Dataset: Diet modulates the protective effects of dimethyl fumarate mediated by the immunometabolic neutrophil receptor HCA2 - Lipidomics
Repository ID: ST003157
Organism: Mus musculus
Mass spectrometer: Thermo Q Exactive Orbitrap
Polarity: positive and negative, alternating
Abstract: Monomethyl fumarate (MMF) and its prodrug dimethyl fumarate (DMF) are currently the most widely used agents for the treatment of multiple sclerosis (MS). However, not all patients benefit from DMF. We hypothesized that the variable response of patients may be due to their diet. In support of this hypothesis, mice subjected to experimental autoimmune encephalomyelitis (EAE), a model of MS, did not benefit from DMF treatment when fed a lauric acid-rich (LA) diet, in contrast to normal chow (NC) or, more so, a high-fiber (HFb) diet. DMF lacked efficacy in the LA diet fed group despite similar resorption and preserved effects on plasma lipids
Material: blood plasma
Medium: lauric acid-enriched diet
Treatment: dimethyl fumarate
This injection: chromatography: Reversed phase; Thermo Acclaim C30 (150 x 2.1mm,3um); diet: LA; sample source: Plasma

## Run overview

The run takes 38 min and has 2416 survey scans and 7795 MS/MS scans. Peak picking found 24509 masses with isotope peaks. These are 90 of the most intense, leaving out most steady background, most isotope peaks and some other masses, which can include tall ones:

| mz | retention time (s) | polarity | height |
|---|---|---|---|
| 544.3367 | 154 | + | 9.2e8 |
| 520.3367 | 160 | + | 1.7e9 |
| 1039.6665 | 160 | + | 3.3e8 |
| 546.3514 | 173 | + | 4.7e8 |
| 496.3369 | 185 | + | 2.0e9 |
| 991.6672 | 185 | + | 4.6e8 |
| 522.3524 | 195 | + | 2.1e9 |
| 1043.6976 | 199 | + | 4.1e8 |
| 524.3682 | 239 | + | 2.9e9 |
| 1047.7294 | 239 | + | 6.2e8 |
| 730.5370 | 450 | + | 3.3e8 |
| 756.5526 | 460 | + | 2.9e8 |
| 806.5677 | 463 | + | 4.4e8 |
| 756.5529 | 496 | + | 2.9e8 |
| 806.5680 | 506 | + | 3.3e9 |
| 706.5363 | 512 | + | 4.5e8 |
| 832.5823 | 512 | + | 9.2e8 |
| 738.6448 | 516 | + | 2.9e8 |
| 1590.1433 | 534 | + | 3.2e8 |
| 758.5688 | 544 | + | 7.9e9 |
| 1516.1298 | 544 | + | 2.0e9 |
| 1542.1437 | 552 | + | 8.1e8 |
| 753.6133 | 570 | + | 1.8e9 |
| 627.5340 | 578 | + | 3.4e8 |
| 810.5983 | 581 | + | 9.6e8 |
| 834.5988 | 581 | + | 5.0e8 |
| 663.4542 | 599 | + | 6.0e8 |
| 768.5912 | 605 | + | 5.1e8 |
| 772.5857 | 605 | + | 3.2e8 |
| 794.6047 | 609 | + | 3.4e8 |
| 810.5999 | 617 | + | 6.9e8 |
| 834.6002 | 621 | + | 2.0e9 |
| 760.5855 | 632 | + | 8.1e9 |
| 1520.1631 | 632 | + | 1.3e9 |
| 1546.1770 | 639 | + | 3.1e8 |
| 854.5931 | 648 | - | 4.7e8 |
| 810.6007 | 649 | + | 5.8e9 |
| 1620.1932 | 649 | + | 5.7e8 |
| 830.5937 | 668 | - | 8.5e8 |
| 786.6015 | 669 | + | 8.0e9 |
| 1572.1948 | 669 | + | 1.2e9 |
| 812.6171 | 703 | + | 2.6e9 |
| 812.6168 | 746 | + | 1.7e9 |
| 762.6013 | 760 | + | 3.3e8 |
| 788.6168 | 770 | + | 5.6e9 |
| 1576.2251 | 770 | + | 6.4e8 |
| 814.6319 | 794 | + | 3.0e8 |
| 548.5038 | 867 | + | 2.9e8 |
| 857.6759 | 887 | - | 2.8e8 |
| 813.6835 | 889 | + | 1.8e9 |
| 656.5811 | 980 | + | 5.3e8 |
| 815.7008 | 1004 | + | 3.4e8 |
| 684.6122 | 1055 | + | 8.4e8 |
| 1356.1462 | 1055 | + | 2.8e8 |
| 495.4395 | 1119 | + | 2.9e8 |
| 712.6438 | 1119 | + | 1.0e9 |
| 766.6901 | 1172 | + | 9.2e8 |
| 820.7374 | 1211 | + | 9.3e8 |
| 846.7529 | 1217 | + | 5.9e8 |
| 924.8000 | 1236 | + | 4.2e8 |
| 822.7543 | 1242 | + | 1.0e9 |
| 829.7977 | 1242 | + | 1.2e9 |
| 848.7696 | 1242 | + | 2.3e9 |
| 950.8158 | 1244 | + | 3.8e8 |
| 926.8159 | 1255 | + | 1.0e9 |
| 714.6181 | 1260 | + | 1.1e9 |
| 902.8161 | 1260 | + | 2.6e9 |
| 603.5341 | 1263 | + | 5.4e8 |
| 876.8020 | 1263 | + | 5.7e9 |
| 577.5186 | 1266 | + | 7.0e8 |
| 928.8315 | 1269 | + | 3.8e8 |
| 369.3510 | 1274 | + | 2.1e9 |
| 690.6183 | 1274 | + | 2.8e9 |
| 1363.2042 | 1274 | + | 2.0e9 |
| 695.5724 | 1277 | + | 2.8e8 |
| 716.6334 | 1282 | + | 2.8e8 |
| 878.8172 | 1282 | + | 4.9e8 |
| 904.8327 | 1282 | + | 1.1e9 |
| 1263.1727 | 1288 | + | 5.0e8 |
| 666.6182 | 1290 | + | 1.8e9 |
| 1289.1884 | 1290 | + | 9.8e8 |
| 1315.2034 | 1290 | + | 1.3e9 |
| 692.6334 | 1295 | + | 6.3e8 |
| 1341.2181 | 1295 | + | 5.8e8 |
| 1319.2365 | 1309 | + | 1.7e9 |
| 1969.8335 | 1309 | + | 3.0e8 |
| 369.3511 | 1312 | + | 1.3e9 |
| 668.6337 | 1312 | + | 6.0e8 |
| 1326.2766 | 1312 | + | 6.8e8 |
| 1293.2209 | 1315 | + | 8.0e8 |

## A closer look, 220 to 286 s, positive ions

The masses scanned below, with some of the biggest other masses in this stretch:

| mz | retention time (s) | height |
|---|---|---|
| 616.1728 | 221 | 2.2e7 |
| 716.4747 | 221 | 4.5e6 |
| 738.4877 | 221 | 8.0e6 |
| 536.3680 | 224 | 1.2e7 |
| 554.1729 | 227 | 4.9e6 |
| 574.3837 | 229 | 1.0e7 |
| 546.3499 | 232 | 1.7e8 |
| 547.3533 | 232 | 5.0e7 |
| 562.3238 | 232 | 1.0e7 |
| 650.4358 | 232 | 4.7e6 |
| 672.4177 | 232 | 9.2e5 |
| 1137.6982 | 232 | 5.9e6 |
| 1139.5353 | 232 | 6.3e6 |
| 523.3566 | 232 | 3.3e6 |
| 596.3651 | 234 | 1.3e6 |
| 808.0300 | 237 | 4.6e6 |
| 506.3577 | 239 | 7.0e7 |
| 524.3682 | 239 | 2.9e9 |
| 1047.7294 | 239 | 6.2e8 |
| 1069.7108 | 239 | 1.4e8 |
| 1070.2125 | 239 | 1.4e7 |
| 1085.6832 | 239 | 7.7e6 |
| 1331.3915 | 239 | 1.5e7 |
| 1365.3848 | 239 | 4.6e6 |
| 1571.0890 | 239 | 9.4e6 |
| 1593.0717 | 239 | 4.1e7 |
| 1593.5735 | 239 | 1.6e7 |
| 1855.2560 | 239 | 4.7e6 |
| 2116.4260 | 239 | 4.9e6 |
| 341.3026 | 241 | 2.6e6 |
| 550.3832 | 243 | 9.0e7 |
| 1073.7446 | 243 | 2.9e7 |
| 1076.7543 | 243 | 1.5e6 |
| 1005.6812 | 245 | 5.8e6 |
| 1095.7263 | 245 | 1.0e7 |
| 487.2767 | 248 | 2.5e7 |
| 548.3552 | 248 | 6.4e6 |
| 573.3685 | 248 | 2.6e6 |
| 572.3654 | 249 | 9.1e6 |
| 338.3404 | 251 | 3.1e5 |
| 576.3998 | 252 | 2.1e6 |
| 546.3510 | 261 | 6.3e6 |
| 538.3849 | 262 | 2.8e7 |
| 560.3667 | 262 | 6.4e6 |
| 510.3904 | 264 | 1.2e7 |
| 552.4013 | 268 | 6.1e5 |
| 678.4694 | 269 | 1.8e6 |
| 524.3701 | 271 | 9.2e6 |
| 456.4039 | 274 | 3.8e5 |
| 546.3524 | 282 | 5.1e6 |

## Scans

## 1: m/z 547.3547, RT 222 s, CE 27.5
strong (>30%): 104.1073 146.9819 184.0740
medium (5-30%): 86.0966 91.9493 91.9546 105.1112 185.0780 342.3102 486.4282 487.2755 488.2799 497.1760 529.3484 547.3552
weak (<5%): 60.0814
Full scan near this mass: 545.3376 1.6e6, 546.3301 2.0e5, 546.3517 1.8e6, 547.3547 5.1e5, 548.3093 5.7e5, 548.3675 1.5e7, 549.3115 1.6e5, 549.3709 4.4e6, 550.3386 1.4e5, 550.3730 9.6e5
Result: Ion formula C26H54NNaO7P+; adduct and structure open. Likely class: Glycerophospholipids. The selected precursor is its M+1 isotope peak.

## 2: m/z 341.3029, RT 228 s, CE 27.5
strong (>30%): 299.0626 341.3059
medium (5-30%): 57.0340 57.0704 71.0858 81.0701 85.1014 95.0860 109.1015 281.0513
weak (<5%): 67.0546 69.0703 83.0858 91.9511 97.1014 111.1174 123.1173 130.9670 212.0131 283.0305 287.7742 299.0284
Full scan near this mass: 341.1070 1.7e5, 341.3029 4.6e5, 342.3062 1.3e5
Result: Ion formula C21H41O3+; adduct and structure open.

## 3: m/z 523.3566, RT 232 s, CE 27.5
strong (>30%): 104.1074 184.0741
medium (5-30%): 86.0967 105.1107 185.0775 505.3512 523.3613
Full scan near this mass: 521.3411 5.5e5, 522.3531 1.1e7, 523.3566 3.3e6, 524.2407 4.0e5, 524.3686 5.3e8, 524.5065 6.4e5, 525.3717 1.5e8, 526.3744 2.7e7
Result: Ion formula C26H53NO7P+; adduct and structure open. Likely class: Glycerophospholipids. The selected precursor is its M+1 isotope peak.

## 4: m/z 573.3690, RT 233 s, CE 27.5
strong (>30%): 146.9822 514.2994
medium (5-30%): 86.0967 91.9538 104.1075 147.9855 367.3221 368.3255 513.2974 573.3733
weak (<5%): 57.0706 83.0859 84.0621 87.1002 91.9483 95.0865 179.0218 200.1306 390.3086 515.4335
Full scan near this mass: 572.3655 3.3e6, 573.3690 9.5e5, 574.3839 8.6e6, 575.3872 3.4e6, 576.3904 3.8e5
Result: Mass differences fit C3H9N to 514.2994. Low-mass fragments fit 104.1075 C5H14NO+, 86.0967 C5H12N+. Commonly read as 86.0967 (leucine or isoleucine immonium), though other structures fit. No confident formula. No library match.

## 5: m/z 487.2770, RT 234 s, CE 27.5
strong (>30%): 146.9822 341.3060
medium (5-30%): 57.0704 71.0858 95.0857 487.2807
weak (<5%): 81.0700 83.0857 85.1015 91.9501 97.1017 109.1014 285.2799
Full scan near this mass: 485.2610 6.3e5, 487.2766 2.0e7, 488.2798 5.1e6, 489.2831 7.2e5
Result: C23H45NaO7P+; most likely C23H45O7P as [M+Na]+. No structure assigned. Likely class: Glycerophospholipids.
Annotated peaks:
- 57.0704 C4H9+
- 71.0858 C5H11+
- 95.0857 C7H11+
- 109.1014 C8H13+
- 146.9822 C2H5NaO4P+
- 341.3060 C21H41O3+ (loss of C2H4NaO4P)
- 487.2807 C23H45NaO7P+ precursor
Ranked candidates for C23H45O7P [M+Na]+:
- 0.19 CCCCCCCCCCCCCCCCCC(=O)OCC(O)COP1(=O)OCCO1 (in silico)
- 0.81 none of these

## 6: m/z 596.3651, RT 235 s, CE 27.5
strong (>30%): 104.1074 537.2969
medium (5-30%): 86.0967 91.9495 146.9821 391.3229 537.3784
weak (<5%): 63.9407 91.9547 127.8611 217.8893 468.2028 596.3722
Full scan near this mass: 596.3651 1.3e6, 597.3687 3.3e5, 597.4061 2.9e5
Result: Tentatively the lipid LPC 22:3 (C30H56NO7P, [M+Na]+).
Annotated peaks:
- 86.0967 C5H12N+
- 104.1074 C5H14NO+
- 146.9821 C2H5NaO4P+
- 537.2969 C27H47NaO7P+ (loss of C3H9N)
- 596.3722 C30H56NNaO7P+ precursor

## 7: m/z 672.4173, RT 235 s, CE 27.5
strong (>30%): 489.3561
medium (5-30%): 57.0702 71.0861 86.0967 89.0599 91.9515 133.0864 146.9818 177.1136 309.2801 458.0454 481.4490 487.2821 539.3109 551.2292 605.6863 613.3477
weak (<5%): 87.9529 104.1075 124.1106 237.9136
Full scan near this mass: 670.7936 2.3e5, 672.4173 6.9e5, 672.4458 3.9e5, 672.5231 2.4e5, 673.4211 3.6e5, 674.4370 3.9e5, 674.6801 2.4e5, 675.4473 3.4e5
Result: Tentatively the lipid PC 25:1;O (C33H64NO9P, [M+Na]+).
Annotated peaks:
- 57.0702 C4H9+
- 71.0861 C5H11+
- 86.0967 C5H12N+
- 104.1075 C5H14NO+
- 124.1106 C6H15NNa+
- 146.9818 C2H5NaO4P+
- 539.3109 C27H49NaO7P+ (loss of C6H15NO2)
- 613.3477 C30H55NaO9P+ (loss of C3H9N)

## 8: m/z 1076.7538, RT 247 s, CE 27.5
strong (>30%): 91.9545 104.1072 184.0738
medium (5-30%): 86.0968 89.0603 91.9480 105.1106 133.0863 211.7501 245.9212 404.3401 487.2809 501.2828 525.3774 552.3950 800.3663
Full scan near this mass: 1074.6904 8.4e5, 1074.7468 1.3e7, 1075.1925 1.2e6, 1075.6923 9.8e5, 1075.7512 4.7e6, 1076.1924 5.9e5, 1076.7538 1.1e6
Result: Low-mass fragments fit 104.1072 C5H14NO+, 89.0603 C4H9O2+, 86.0968 C5H12N+. Commonly read as 104.1072 (choline), though other structures fit. No confident formula. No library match.

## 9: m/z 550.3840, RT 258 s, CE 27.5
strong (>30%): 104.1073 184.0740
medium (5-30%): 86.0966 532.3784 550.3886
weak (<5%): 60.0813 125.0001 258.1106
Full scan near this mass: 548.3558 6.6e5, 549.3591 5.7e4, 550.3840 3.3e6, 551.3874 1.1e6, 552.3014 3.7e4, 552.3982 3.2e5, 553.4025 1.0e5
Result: Level 3: LPC 20:1 | C28H56NO7P | [M+H]+. The chain is known only by its carbons and double bonds.
Annotated peaks:
- 86.0966 C5H12N+
- 104.1073 C5H14NO+
- 184.0740 C5H15NO4P+
- 532.3784 C28H55NO6P+ (loss of H2O)
- 550.3886 C28H57NO7P+ precursor

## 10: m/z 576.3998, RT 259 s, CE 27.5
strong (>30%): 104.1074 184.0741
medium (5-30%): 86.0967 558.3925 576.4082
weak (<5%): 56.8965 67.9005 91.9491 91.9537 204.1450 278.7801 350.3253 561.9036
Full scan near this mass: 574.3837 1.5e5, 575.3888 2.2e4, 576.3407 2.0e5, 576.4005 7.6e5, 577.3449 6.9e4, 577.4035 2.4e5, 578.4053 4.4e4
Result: Lipid: LPC 22:2 (C30H58NO7P, [M+H]+).
Annotated peaks:
- 86.0967 C5H12N+
- 104.1074 C5H14NO+
- 184.0741 C5H15NO4P+
- 558.3925 C30H57NO6P+ (loss of H2O)
- 576.4082 C30H59NO7P+ precursor

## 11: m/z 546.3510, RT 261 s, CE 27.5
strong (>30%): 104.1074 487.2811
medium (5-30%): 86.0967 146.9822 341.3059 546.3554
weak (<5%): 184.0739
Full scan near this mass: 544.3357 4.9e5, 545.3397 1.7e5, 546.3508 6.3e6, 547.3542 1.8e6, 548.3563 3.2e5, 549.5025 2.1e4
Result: [M+Na]+ of LPC 18:0, C26H54NO7P; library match, given at the level the spectrum supports. Class: lysophosphatidylcholine.
Annotated peaks:
- 86.0967 C5H12N+
- 104.1074 C5H14NO+
- 146.9822 C2H5NaO4P+
- 341.3059 C21H41O3+
- 487.2811 C23H45NaO7P+ (loss of C3H9N)
- 546.3554 C26H54NNaO7P+ precursor

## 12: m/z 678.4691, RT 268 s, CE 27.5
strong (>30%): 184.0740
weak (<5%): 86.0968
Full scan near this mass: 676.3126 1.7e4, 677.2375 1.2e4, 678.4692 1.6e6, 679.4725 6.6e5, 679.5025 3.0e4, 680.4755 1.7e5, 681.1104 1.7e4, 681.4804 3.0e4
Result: Ion formula C35H69NO9P+; adduct and structure open. Likely class: Glycerophospholipids.
Annotated peaks:
- 184.0740 C5H15NO4P+

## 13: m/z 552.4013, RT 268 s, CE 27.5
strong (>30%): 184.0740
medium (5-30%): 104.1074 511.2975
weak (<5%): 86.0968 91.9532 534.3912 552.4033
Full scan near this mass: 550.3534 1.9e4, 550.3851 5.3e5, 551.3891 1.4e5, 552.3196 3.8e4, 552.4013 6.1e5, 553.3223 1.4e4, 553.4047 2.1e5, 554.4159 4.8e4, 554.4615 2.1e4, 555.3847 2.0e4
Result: [M+H]+ of LPC 20:0, C28H58NO7P (rule-based lipid annotation).
Annotated peaks:
- 86.0968 C5H12N+
- 104.1074 C5H14NO+
- 184.0740 C5H15NO4P+
- 552.4033 C28H59NO7P+ precursor

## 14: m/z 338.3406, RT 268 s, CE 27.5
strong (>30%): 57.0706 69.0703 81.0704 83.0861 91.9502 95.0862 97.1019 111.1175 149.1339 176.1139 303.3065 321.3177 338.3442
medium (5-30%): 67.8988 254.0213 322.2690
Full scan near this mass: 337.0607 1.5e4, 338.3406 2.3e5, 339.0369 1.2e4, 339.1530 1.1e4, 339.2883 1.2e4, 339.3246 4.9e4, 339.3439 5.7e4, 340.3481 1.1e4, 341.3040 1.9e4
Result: Ion formula C22H44NO+; adduct and structure open. Likely class: Fatty Acyls.
Annotated peaks:
- 57.0706 C4H9+
- 69.0703 C5H9+
- 81.0704 C6H9+
- 83.0861 C6H11+
- 95.0862 C7H11+
- 97.1019 C7H13+
- 111.1175 C8H15+
- 149.1339 C11H17+
- 303.3065 C22H39+ (loss of H2O + NH3)
- 321.3177 C22H41O+ (loss of NH3)
- 338.3442 C22H44NO+ precursor

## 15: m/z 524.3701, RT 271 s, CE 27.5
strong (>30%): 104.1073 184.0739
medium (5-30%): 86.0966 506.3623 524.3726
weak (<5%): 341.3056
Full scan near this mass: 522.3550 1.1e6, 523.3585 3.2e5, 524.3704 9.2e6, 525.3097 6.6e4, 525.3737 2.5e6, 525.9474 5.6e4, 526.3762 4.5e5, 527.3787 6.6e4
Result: LPC 18:0, C26H54NO7P, [M+H]+; lysophosphatidylcholine by its class-specific fragments.
Annotated peaks:
- 86.0966 C5H12N+
- 104.1073 C5H14NO+
- 184.0739 C5H15NO4P+
- 506.3623 C26H53NO6P+ (loss of H2O)
- 524.3726 C26H55NO7P+ precursor

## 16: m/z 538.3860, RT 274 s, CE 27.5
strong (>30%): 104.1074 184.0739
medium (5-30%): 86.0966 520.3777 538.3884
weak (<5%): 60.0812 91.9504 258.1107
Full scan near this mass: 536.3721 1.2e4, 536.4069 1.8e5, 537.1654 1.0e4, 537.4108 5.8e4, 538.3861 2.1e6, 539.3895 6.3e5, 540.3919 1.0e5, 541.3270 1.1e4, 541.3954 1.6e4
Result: LPC 19:0, C27H56NO7P, [M+H]+; lysophosphatidylcholine by its class-specific fragments.
Annotated peaks:
- 86.0966 C5H12N+
- 104.1074 C5H14NO+
- 184.0739 C5H15NO4P+
- 520.3777 C27H55NO6P+ (loss of H2O)
- 538.3884 C27H57NO7P+ precursor

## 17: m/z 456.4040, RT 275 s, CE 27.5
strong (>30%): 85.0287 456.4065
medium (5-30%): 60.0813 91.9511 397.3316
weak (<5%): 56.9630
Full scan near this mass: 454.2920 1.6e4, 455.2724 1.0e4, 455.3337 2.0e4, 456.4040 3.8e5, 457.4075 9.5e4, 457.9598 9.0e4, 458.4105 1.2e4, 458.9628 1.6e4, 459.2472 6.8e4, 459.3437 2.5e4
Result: Level 3: CAR 20:0 | C27H53NO4 | [M+H]+. Branching and the place of the chain on the backbone are not determined.
Annotated peaks:
- 60.0813 C3H10N+
- 85.0287 C4H5O2+
- 397.3316 C24H45O4+ (loss of C3H9N)
- 456.4065 C27H54NO4+ precursor

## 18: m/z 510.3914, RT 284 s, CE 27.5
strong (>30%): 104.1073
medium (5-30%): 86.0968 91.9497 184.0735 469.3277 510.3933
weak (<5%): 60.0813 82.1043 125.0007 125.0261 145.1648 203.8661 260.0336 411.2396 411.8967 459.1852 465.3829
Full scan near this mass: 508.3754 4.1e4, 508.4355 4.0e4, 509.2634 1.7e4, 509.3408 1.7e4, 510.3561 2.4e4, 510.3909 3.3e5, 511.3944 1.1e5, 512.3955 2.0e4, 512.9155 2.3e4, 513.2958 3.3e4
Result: Lipid LPC O-18:0 (C26H56NO6P, [M+H]+), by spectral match. Class: ether lysophosphatidylcholine.
Annotated peaks:
- 60.0813 C3H10N+
- 86.0968 C5H12N+
- 104.1073 C5H14NO+
- 125.0007 C2H6O4P+
- 184.0735 C5H15NO4P+
- 510.3933 C26H57NO6P+ precursor

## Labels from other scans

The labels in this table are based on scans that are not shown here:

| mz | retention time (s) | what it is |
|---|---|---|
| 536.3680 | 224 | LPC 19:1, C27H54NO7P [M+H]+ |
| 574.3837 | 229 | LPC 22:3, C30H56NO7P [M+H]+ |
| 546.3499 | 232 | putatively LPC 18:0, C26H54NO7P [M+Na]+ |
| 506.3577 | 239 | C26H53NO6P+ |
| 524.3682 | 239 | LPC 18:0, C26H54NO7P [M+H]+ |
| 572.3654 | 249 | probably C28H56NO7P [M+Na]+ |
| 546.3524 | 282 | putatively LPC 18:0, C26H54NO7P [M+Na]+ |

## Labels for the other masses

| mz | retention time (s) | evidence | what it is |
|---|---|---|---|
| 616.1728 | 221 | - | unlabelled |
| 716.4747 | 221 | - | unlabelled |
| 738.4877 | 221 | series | likely a PEG-type polymer or detergent, one of a series with steps of C2H4O |
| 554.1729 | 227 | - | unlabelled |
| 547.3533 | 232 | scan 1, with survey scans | probably an isotope peak of 546.3499 |
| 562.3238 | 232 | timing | probably [M+K]+ of the molecule that gives 546.3499 (putatively LPC 18:0) |
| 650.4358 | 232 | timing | probably [M+H]+ of the molecule that gives 672.4177 (tentatively PC 25:1;O) |
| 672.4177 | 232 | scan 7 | tentatively PC 25:1;O, C33H64NO9P [M+Na]+ |
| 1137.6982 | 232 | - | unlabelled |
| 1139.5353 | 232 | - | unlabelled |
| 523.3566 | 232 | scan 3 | perhaps an isotope peak of C26H53NO7P+ |
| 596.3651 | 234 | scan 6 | tentatively LPC 22:3, C30H56NO7P [M+Na]+ |
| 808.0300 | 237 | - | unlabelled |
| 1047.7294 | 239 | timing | probably [2M+H]+ of the molecule that gives 524.3682 (LPC 18:0) |
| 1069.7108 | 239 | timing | probably [2M+Na]+ of the molecule that gives 524.3682 (LPC 18:0) |
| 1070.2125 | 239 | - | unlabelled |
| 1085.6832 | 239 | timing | probably [2M+K]+ of the molecule that gives 524.3682 (LPC 18:0) |
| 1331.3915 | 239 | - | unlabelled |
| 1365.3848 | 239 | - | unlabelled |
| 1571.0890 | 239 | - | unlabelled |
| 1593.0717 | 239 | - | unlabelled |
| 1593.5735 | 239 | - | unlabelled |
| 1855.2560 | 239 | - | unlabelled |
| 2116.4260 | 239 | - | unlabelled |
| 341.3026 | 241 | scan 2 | probably C21H41O3+ |
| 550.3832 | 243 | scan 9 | LPC 20:1, C28H56NO7P [M+H]+ |
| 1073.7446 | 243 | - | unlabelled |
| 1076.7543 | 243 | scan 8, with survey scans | probably an isotope peak of 1073.7446 |
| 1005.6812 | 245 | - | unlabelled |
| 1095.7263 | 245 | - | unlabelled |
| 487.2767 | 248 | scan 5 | probably C23H45O7P [M+Na]+ |
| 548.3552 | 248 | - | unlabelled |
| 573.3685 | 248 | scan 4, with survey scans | probably an isotope peak of 572.3654 |
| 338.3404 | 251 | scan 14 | C22H44NO+ |
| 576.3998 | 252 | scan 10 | LPC 22:2, C30H58NO7P [M+H]+ |
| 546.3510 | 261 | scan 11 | putatively LPC 18:0, C26H54NO7P [M+Na]+ |
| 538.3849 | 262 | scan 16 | LPC 19:0, C27H56NO7P [M+H]+ |
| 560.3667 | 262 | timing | probably [M+Na]+ of the molecule that gives 538.3849 (LPC 19:0) |
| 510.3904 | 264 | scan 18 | putatively LPC O-18:0, C26H56NO6P [M+H]+ |
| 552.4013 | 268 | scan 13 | LPC 20:0, C28H58NO7P [M+H]+ |
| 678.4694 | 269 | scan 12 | C35H69NO9P+ |
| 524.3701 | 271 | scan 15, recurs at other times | LPC 18:0, C26H54NO7P [M+H]+ (perhaps background, or a peak's tail) |
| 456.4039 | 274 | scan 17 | CAR 20:0, C27H53NO4 [M+H]+ |

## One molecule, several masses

- At 232 s, 2 masses probably come from one molecule, putatively LPC 18:0 (C26H54NO7P): 546.3499 [M+Na]+ and 562.3238 [M+K]+.
- At 232 s, 2 masses probably come from one molecule, tentatively PC 25:1;O (C33H64NO9P): 672.4177 [M+Na]+ and 650.4358 [M+H]+.
- At 239 s, 4 masses probably come from one molecule, LPC 18:0 (C26H54NO7P): 524.3682 [M+H]+, 1047.7294 [2M+H]+, 1069.7108 [2M+Na]+ and 1085.6832 [2M+K]+.
- At 262 s, 2 masses probably come from one molecule, LPC 19:0 (C27H56NO7P): 538.3849 [M+H]+ and 560.3667 [M+Na]+.